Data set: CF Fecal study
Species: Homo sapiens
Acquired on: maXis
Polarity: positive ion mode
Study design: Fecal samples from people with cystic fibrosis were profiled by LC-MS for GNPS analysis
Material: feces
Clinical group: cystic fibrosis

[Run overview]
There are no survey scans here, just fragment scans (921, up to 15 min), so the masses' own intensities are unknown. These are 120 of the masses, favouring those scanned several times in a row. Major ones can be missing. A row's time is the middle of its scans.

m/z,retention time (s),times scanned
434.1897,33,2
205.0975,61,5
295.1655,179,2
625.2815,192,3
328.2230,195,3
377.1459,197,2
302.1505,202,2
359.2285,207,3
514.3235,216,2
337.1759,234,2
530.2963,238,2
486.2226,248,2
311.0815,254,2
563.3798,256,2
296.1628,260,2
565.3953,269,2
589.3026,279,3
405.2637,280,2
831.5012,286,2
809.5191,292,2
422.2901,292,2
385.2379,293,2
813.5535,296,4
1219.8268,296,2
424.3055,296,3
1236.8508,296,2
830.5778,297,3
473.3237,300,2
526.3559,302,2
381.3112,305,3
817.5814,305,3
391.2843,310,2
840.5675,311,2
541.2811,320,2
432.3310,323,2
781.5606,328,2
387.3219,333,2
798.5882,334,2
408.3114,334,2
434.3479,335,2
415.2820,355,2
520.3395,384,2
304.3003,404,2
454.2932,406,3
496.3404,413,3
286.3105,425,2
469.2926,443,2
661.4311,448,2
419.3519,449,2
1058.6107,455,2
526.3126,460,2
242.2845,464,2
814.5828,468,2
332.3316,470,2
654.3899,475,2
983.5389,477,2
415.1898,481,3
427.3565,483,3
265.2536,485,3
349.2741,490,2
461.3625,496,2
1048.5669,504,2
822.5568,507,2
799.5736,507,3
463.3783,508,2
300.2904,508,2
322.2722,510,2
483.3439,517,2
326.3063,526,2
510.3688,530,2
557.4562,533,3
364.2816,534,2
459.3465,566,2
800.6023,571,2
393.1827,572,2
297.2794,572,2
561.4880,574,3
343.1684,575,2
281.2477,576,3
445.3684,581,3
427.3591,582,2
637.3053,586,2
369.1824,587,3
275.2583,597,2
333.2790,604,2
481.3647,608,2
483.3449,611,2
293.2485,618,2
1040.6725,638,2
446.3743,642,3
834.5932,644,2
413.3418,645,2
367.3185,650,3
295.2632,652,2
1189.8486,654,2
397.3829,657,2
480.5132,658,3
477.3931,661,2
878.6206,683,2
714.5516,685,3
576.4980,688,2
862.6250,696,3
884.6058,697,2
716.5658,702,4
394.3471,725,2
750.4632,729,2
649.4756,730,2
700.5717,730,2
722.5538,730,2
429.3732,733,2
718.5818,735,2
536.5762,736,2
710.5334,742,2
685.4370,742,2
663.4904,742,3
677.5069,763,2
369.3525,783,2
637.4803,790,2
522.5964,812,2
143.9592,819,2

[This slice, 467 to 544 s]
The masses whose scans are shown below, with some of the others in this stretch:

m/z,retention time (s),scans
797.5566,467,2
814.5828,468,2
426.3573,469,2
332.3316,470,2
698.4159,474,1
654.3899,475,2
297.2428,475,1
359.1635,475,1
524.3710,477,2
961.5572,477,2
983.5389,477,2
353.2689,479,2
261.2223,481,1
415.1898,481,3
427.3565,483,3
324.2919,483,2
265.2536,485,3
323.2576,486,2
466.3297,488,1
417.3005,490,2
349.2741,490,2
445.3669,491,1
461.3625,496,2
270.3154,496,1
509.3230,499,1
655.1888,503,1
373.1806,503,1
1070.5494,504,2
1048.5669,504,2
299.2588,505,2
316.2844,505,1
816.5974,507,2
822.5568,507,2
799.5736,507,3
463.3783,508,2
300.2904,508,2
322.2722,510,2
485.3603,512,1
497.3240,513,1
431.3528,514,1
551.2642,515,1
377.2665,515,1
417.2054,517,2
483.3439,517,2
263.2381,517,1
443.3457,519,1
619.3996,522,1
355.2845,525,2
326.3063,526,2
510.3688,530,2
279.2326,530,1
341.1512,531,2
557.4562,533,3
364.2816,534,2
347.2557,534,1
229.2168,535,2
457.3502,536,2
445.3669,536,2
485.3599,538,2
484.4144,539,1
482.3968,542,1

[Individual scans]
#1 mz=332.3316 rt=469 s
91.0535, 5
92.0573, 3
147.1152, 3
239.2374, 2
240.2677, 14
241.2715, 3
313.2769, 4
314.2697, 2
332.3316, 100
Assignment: Likely Benzyl-dimethyl-tetradecylammonium, CCCCCCCCCCCCCC[N+](C)(C)Cc1ccccc1 or a close isomer (C23H42N, [M]+). Likely class: Benzene and substituted derivatives. This scan alone may not settle the call.
Possible structures (probability): Benzyl-dimethyl-tetradecylammonium, CCCCCCCCCCCCCC[N+](C)(C)Cc1ccccc1 as [M]+, p=0.40; N-benzyl-14-methylpentadecan-1-amine, CC(C)CCCCCCCCCCCCCNCc1ccccc1 as [M+H]+, p=0.04; not listed, p=0.56
Assigned peaks: 332.3316 C23H42N+ precursor; 240.2677 C16H34N+ (C7H8 lost); 91.0535 C7H7+

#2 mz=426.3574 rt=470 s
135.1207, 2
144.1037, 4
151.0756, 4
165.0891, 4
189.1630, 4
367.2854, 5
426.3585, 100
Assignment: Best ion formula, uncertain: C25H48NO4+. Likely class: Fatty Acyls.
Assigned peaks: 426.3585 C25H48NO4+ precursor; 367.2854 C22H39O4+ (C3H9N lost); 189.1630 C14H21+; 151.0756 C9H11O2+

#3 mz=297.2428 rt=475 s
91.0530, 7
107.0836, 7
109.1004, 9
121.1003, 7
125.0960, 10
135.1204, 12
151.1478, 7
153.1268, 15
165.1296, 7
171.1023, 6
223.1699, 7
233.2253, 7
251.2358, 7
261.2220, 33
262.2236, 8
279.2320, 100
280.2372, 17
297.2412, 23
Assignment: The ion is C18H33O3+.
Assigned peaks: 297.2412 C18H33O3+ precursor; 279.2320 C18H31O2+ (H2O lost); 261.2220 C18H29O+ (2 H2O lost); 251.2358 C17H31O+ (CH2O2 lost); 233.2253 C17H29+ (CH2O2 + H2O lost); 223.1699 C14H23O2+ (C4H10O lost); 171.1023 C9H15O3+; 153.1268 C10H17O+; 151.1478 C11H19+; 125.0960 C8H13O+; 121.1003 C9H13+; 109.1004 C8H13+

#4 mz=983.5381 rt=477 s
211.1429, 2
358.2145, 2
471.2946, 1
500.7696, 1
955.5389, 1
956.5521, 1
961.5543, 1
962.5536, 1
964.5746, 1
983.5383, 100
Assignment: Best ion formula, uncertain: C51H76N8NaO8S+. This ion alone may not settle the call.

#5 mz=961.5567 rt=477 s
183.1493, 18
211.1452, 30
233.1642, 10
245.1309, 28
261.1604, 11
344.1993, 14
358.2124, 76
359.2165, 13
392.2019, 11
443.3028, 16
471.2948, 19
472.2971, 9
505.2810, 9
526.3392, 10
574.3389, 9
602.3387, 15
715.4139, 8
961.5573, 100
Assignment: Ion C51H77N8O8S+, likely [M+H]+ of C51H76N8O8S; structure open. Likely class: Carboxylic acids and derivatives.
Possible structures for C51H76N8O8S [M+H]+ (probability): CCC(C)C1N=C(O)C(Cc2ccccc2)N=C(O)C(CC(C)C)N=C(O)C2CCCN2C(=O)C(Cc2ccccc2)N=C(O)C(C(C)C)N=C(O)C(CC(C)C)N=C(O)C(CCSC)N=C1O, p=0.11; not listed, p=0.89
Assigned peaks: 961.5573 C51H77N8O8S+ precursor; 233.1642 C14H21N2O+; 183.1493 C10H19N2O+

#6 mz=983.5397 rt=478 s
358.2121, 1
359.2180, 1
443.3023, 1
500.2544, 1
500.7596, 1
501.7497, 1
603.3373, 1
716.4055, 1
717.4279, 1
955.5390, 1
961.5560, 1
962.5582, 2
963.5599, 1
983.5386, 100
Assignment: Elutes with scan 5, and together they fit one molecule, C51H76N8O8S, as [M+H]+ there and [M+Na]+ here. So this ion is probably C51H76N8NaO8S+.

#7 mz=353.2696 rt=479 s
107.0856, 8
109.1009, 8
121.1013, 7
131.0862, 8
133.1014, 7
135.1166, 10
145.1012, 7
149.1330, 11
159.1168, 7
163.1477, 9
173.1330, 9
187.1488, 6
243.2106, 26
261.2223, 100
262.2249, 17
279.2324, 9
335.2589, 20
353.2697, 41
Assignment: A weak lead: MG 18:3, C21H36O4, [M+H]+.
Assigned peaks: 353.2697 C21H37O4+ precursor; 335.2589 C21H35O3+ (H2O lost); 279.2324 C18H31O2+ (C3H6O2 lost); 261.2223 C18H29O+ (C3H8O3 lost); 243.2106 C18H27+; 187.1488 C14H19+; 173.1330 C13H17+; 163.1477 C12H19+; 159.1168 C12H15+; 149.1330 C11H17+; 145.1012 C11H13+; 135.1166 C10H15+; 133.1014 C10H13+; 131.0862 C10H11+; 121.1013 C9H13+; 109.1009 C8H13+; 107.0856 C8H11+

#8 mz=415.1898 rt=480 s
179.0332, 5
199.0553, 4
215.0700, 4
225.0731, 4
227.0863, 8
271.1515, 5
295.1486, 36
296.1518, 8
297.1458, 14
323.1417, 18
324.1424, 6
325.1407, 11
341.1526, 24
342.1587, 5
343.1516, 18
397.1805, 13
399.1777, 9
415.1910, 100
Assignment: Neutral losses: H2O to 397.1805.

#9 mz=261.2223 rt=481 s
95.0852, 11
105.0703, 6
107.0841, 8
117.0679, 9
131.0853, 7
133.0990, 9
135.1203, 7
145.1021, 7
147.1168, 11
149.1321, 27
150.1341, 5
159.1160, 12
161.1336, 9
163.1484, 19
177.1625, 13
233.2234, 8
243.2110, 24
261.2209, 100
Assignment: The ion is C18H29O+. Likely class: Fatty Acyls. Possibly formed in the source.
Assigned peaks: 261.2209 C18H29O+ precursor; 243.2110 C18H27+ (H2O lost); 163.1484 C12H19+ (C6H10O lost); 161.1336 C12H17+; 159.1160 C12H15+; 149.1321 C11H17+; 147.1168 C11H15+; 145.1021 C11H13+; 131.0853 C10H11+; 105.0703 C8H9+; 95.0852 C7H11+

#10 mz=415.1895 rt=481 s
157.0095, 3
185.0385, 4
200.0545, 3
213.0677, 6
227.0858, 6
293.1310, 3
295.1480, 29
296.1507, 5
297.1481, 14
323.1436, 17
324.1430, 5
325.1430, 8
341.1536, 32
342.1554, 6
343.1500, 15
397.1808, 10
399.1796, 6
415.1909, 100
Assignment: Neutral losses: H2O to 397.1808. Ranked ion formulas (unconfirmed): C19H31N2O6S+ 0.27.

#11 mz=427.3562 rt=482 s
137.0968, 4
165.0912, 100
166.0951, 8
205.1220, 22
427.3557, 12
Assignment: Ion C29H47O2+, likely [M+H]+ of C29H46O2; structure open. Likely class: Prenol lipids.
Assigned peaks: 427.3557 C29H47O2+ precursor; 205.1220 C13H17O2+; 165.0912 C10H13O2+; 137.0968 C9H13O+

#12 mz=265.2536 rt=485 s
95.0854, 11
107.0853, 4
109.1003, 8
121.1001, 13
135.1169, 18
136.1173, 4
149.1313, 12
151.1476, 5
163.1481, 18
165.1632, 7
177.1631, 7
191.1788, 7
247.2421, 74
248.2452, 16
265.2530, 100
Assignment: The ion is C18H33O+. Likely class: Fatty Acyls.
Assigned peaks: 265.2530 C18H33O+ precursor; 247.2421 C18H31+ (H2O lost); 191.1788 C14H23+ (C4H10O lost); 177.1631 C13H21+ (C5H12O lost); 165.1632 C12H21+; 163.1481 C12H19+; 151.1476 C11H19+; 135.1169 C10H15+; 109.1003 C8H13+; 107.0853 C8H11+; 95.0854 C7H11+

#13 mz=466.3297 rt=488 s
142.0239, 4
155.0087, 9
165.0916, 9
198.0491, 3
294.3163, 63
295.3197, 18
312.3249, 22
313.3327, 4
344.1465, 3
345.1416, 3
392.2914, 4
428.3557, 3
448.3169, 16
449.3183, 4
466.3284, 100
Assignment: Ion C23H49NO6P+, likely [M+H]+ of C23H48NO6P; structure open. Likely class: Glycerophospholipids.
Possible structures for C23H48NO6P [M+H]+ (probability): CCCCCCCCC=CCCCCCCCCNCCOP(=O)(O)OCC(O)CO (in silico), p=0.09; not listed, p=0.91
Assigned peaks: 466.3284 C23H49NO6P+ precursor; 448.3169 C23H47NO5P+ (H2O lost); 392.2914 C20H43NO4P+ (C3H6O2 lost); 312.3249 C20H42NO+; 294.3163 C20H40N+; 165.0916 C10H13O2+

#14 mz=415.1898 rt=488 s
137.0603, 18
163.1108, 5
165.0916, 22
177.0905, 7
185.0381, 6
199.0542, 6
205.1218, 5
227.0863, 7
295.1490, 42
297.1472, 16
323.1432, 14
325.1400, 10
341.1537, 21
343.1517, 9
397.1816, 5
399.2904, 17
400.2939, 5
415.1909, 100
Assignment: Ranked ion formulas (unconfirmed): C19H31N2O6S+ 0.46.

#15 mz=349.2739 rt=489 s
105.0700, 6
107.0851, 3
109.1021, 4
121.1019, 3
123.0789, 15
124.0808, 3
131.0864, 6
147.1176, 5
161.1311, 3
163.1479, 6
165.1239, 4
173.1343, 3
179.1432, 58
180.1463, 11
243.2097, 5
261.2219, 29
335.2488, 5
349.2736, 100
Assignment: The ion is C22H37O3+.
Possible structures for C22H36O3 [M+H]+ (probability): 12,15-Epoxy-13,14-dimethyleicosa-10,12,14-trienoic acid, CCCCCc1oc(C=CCCCCCCCCC(=O)O)c(C)c1C, p=0.08; butanoyl (9Z,12Z,15Z)-octadeca-9,12,15-trienoate, CCC=CCC=CCC=CCCCCCCCC(=O)OC(=O)CCC, p=0.07; 1-(oxiran-2-yl)ethyl octadeca-9,12,15-trienoate, CCC=CCC=CCC=CCCCCCCCC(=O)OC(C)C1CO1, p=0.04; not listed, p=0.81
Assigned peaks: 349.2736 C22H37O3+ precursor; 261.2219 C18H29O+ (C4H8O2 lost); 243.2097 C18H27+; 179.1432 C12H19O+; 163.1479 C12H19+; 147.1176 C11H15+; 131.0864 C10H11+; 121.1019 C9H13+; 109.1021 C8H13+; 107.0851 C8H11+; 105.0700 C8H9+

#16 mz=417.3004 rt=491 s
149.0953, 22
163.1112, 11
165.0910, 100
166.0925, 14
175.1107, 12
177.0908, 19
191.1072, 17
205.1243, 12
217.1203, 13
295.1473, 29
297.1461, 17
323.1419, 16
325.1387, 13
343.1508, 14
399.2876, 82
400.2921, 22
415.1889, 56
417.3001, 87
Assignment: Best ion formula, uncertain: C26H41O4+.
Assigned peaks: 417.3001 C26H41O4+ precursor; 399.2876 C26H39O3+ (H2O lost); 191.1072 C12H15O2+; 177.0908 C11H13O2+; 165.0910 C10H13O2+; 163.1112 C11H15O+; 149.0953 C10H13O+

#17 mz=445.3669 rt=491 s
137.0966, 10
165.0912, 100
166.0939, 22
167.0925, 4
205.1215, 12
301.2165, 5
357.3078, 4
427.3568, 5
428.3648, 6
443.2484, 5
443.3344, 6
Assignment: Ion C29H49O3+, likely [M+H]+ of C29H48O3; structure open. Likely class: Prenol lipids.
Possible structures for C29H48O3 [M+H]+ (probability): Cc1c(C)c2c(c(C)c1O)CCC(C)(CCCC(C)CCCC(C)CCCC(C)C=O)O2 (in silico), p=0.09; Cc1c(C)c2c(c(C)c1O)CCC(C)(CCCC(C)CCCC(C)CCCC1(C)CO1)O2 (in silico), p=0.04; Cc1c(C)c2c(c(C)c1O)CC(=O)C(C)(CCCC(C)CCCC(C)CCCC(C)C)O2, p=0.03; not listed, p=0.84
Assigned peaks: 427.3568 C29H47O2+ (H2O lost); 301.2165 C20H29O2+; 205.1215 C13H17O2+; 165.0912 C10H13O2+; 137.0966 C9H13O+

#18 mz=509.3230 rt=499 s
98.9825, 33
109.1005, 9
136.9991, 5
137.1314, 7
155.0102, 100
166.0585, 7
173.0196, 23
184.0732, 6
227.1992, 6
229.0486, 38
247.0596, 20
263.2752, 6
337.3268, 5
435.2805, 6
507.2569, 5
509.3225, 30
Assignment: A weak lead: LPG O-19:2, C25H49O8P, [M+H]+.

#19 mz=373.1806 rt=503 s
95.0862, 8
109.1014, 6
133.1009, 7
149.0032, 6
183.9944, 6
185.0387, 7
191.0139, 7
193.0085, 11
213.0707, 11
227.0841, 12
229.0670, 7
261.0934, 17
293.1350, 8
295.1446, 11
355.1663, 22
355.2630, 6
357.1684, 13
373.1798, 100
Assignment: Low-mass fragments fit 133.1009 C10H13+, 109.1014 C8H13+, 95.0862 C7H11+.

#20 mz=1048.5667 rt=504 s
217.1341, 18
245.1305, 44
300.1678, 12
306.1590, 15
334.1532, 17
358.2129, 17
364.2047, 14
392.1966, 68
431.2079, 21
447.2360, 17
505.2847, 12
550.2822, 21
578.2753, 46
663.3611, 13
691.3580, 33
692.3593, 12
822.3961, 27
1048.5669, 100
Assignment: [M+H]+ of C57H77N9O8S; a weak lead is CCC(C)C1NC(=O)C(Cc2c[nH]c3ccccc23)NC(=O)C(Cc2ccccc2)NC(=O)C(Cc2ccccc2)NC(=O)C2CCCN2C(=O)C(CC(C)C)NC(=O)C(CC(C)C)NC(=O)C(CCSC)NC1=O or something close to it.
Possible structures for C57H77N9O8S [M+H]+ (probability): CCC(C)C1NC(=O)C(Cc2c[nH]c3ccccc23)NC(=O)C(Cc2ccccc2)NC(=O)C(Cc2ccccc2)NC(=O)C2CCCN2C(=O)C(CC(C)C)NC(=O)C(CC(C)C)NC(=O)C(CCSC)NC1=O, p=0.18; CCC(C)C1NC(=O)C(Cc2c[nH]c3ccccc23)NC(=O)C(Cc2ccccc2)NC(=O)C(Cc2ccccc2)NC(=O)C2CCCN2C(=O)C(C(C)CC)NC(=O)C(C(C)CC)NC(=O)C(CCSC)NC1=O (in silico), p=0.08; not listed, p=0.74
Assigned peaks: 1048.5669 C57H78N9O8S+ precursor; 217.1341 C13H17N2O+

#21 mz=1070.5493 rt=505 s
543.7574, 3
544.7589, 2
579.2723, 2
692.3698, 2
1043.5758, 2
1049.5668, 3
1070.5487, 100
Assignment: Elutes with scan 20, and together they fit one molecule, C57H77N9O8S, as [M+H]+ there and [M+Na]+ here. So this ion is probably C57H77N9NaO8S+.

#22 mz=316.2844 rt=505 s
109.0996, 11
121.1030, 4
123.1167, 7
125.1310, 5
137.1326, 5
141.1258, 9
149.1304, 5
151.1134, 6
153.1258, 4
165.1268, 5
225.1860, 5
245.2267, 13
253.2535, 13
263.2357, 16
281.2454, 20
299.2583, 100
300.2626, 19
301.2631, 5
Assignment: Best ion formula, uncertain: C18H38NO3+. This ion alone may not settle the call.
Assigned peaks: 299.2583 C18H35O3+ (NH3 lost); 263.2357 C18H31O+ (2 H2O + NH3 lost); 253.2535 C17H33O+ (CH5NO2 lost); 245.2267 C18H29+; 165.1268 C11H17O+; 137.1326 C10H17+; 123.1167 C9H15+

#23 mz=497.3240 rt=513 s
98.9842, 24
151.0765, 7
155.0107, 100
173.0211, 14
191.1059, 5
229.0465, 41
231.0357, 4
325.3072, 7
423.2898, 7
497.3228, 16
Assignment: Probably LPG O-18:1, C24H49O8P, as [M+H]+.
Assigned peaks: 497.3228 C24H50O8P+ precursor; 423.2898 C21H44O6P+ (C3H6O2 lost); 229.0465 C6H14O7P+; 191.1059 C12H15O2+; 173.0211 C3H10O6P+; 155.0107 C3H8O5P+; 98.9842 H4O4P+

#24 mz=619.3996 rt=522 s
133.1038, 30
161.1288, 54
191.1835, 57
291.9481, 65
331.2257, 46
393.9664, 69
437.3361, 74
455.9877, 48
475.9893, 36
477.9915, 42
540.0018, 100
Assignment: Best ion formula, uncertain: C39H55O6+. Some main peaks are unassigned, so the spectrum may be mixed.

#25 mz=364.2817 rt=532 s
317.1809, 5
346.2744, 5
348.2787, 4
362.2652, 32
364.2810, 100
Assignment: Best ion formula, uncertain: C20H39NNaO3+. This ion alone may not settle the call.

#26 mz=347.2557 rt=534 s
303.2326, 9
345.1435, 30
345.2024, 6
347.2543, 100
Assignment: The ion is C20H36NaO3+. This ion alone may not settle the call.

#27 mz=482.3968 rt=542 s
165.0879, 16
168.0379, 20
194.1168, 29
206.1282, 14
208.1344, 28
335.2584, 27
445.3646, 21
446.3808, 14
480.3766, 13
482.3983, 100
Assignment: Best ion formula, uncertain: C32H52NO2+. This scan alone may not settle the call.

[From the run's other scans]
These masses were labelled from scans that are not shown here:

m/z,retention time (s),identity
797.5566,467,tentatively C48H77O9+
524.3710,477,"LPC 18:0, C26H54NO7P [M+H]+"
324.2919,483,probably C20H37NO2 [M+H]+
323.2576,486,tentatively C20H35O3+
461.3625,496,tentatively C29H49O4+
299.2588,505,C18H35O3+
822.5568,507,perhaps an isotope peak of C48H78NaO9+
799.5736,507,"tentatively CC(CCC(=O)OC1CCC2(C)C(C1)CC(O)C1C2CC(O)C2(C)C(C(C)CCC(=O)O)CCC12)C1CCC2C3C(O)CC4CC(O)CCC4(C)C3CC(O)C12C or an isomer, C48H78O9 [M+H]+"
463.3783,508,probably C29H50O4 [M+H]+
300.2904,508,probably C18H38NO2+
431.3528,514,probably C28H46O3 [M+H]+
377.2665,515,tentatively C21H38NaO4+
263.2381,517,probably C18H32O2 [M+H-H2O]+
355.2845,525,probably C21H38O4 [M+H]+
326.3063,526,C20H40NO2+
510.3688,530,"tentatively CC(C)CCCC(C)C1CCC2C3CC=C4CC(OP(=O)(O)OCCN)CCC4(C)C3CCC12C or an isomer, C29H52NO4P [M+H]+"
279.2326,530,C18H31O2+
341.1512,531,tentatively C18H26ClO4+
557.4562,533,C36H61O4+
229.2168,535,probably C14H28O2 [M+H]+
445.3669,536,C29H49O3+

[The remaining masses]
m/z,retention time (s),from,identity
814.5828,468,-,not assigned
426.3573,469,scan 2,tentatively C25H48NO4+
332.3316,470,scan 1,"likely Benzyl-dimethyl-tetradecylammonium or an isomer, C23H42N [M]+, usually a lab contaminant"
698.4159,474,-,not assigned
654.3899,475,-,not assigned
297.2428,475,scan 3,C18H33O3+
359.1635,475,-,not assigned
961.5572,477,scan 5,probably C51H76N8O8S [M+H]+
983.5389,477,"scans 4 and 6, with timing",probably [M+Na]+ of the molecule that gives 961.5572 (C51H76N8O8S)
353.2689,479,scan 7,"tentatively MG 18:3, C21H36O4 [M+H]+"
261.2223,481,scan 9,C18H29O+
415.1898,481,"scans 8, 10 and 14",not assigned
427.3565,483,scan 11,probably C29H46O2 [M+H]+
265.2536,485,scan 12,C18H33O+
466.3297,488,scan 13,probably C23H48NO6P [M+H]+
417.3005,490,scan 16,tentatively C26H41O4+
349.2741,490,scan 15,C22H37O3+
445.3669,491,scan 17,probably C29H48O3 [M+H]+
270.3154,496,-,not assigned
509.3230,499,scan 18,"tentatively LPG O-19:2, C25H49O8P [M+H]+"
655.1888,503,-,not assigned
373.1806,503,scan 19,not assigned
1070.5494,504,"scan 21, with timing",probably [M+Na]+ of the molecule that gives 1048.5669 (C57H77N9O8S)
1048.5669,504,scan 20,"tentatively CCC(C)C1NC(=O)C(Cc2c[nH]c3ccccc23)NC(=O)C(Cc2ccccc2)NC(=O)C(Cc2ccccc2)NC(=O)C2CCCN2C(=O)C(CC(C)C)NC(=O)C(CC(C)C)NC(=O)C(CCSC)NC1=O or an isomer, C57H77N9O8S [M+H]+"
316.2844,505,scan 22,tentatively C18H38NO3+
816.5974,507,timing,probably [M+NH4]+ of the molecule that gives 799.5736 (C48H78O9)
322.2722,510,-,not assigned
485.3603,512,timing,probably [M+Na]+ of the molecule that gives 463.3783 (C29H50O4)
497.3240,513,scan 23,"likely LPG O-18:1, C24H49O8P [M+H]+"
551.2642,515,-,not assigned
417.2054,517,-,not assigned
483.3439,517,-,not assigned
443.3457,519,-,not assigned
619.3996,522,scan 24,tentatively C39H55O6+ (the spectrum may be mixed)
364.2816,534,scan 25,tentatively C20H39NNaO3+
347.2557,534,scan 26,probably C20H36NaO3+
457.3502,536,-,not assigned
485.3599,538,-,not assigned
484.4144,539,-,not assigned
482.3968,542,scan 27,tentatively C32H52NO2+

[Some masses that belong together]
- At 477 s, 2 masses probably come from one molecule, C51H76N8O8S: 961.5572 [M+H]+ and 983.5389 [M+Na]+.
- At 504 s, 2 masses probably come from one molecule, tentatively CCC(C)C1NC(=O)C(Cc2c[nH]c3ccccc23)NC(=O)C(Cc2ccccc2)NC(=O)C(Cc2ccccc2)NC(=O)C2CCCN2C(=O)C(CC(C)C)NC(=O)C(CC(C)C)NC(=O)C(CCSC)NC1=O or an isomer (C57H77N9O8S): 1048.5669 [M+H]+ and 1070.5494 [M+Na]+.
- At 507 s, 2 masses probably come from one molecule, tentatively CC(CCC(=O)OC1CCC2(C)C(C1)CC(O)C1C2CC(O)C2(C)C(C(C)CCC(=O)O)CCC12)C1CCC2C3C(O)CC4CC(O)CCC4(C)C3CC(O)C12C or an isomer (C48H78O9): 799.5736 [M+H]+ and 816.5974 [M+NH4]+.
- At 508 s, 2 masses probably come from one molecule, C29H50O4: 463.3783 [M+H]+ and 485.3603 [M+Na]+.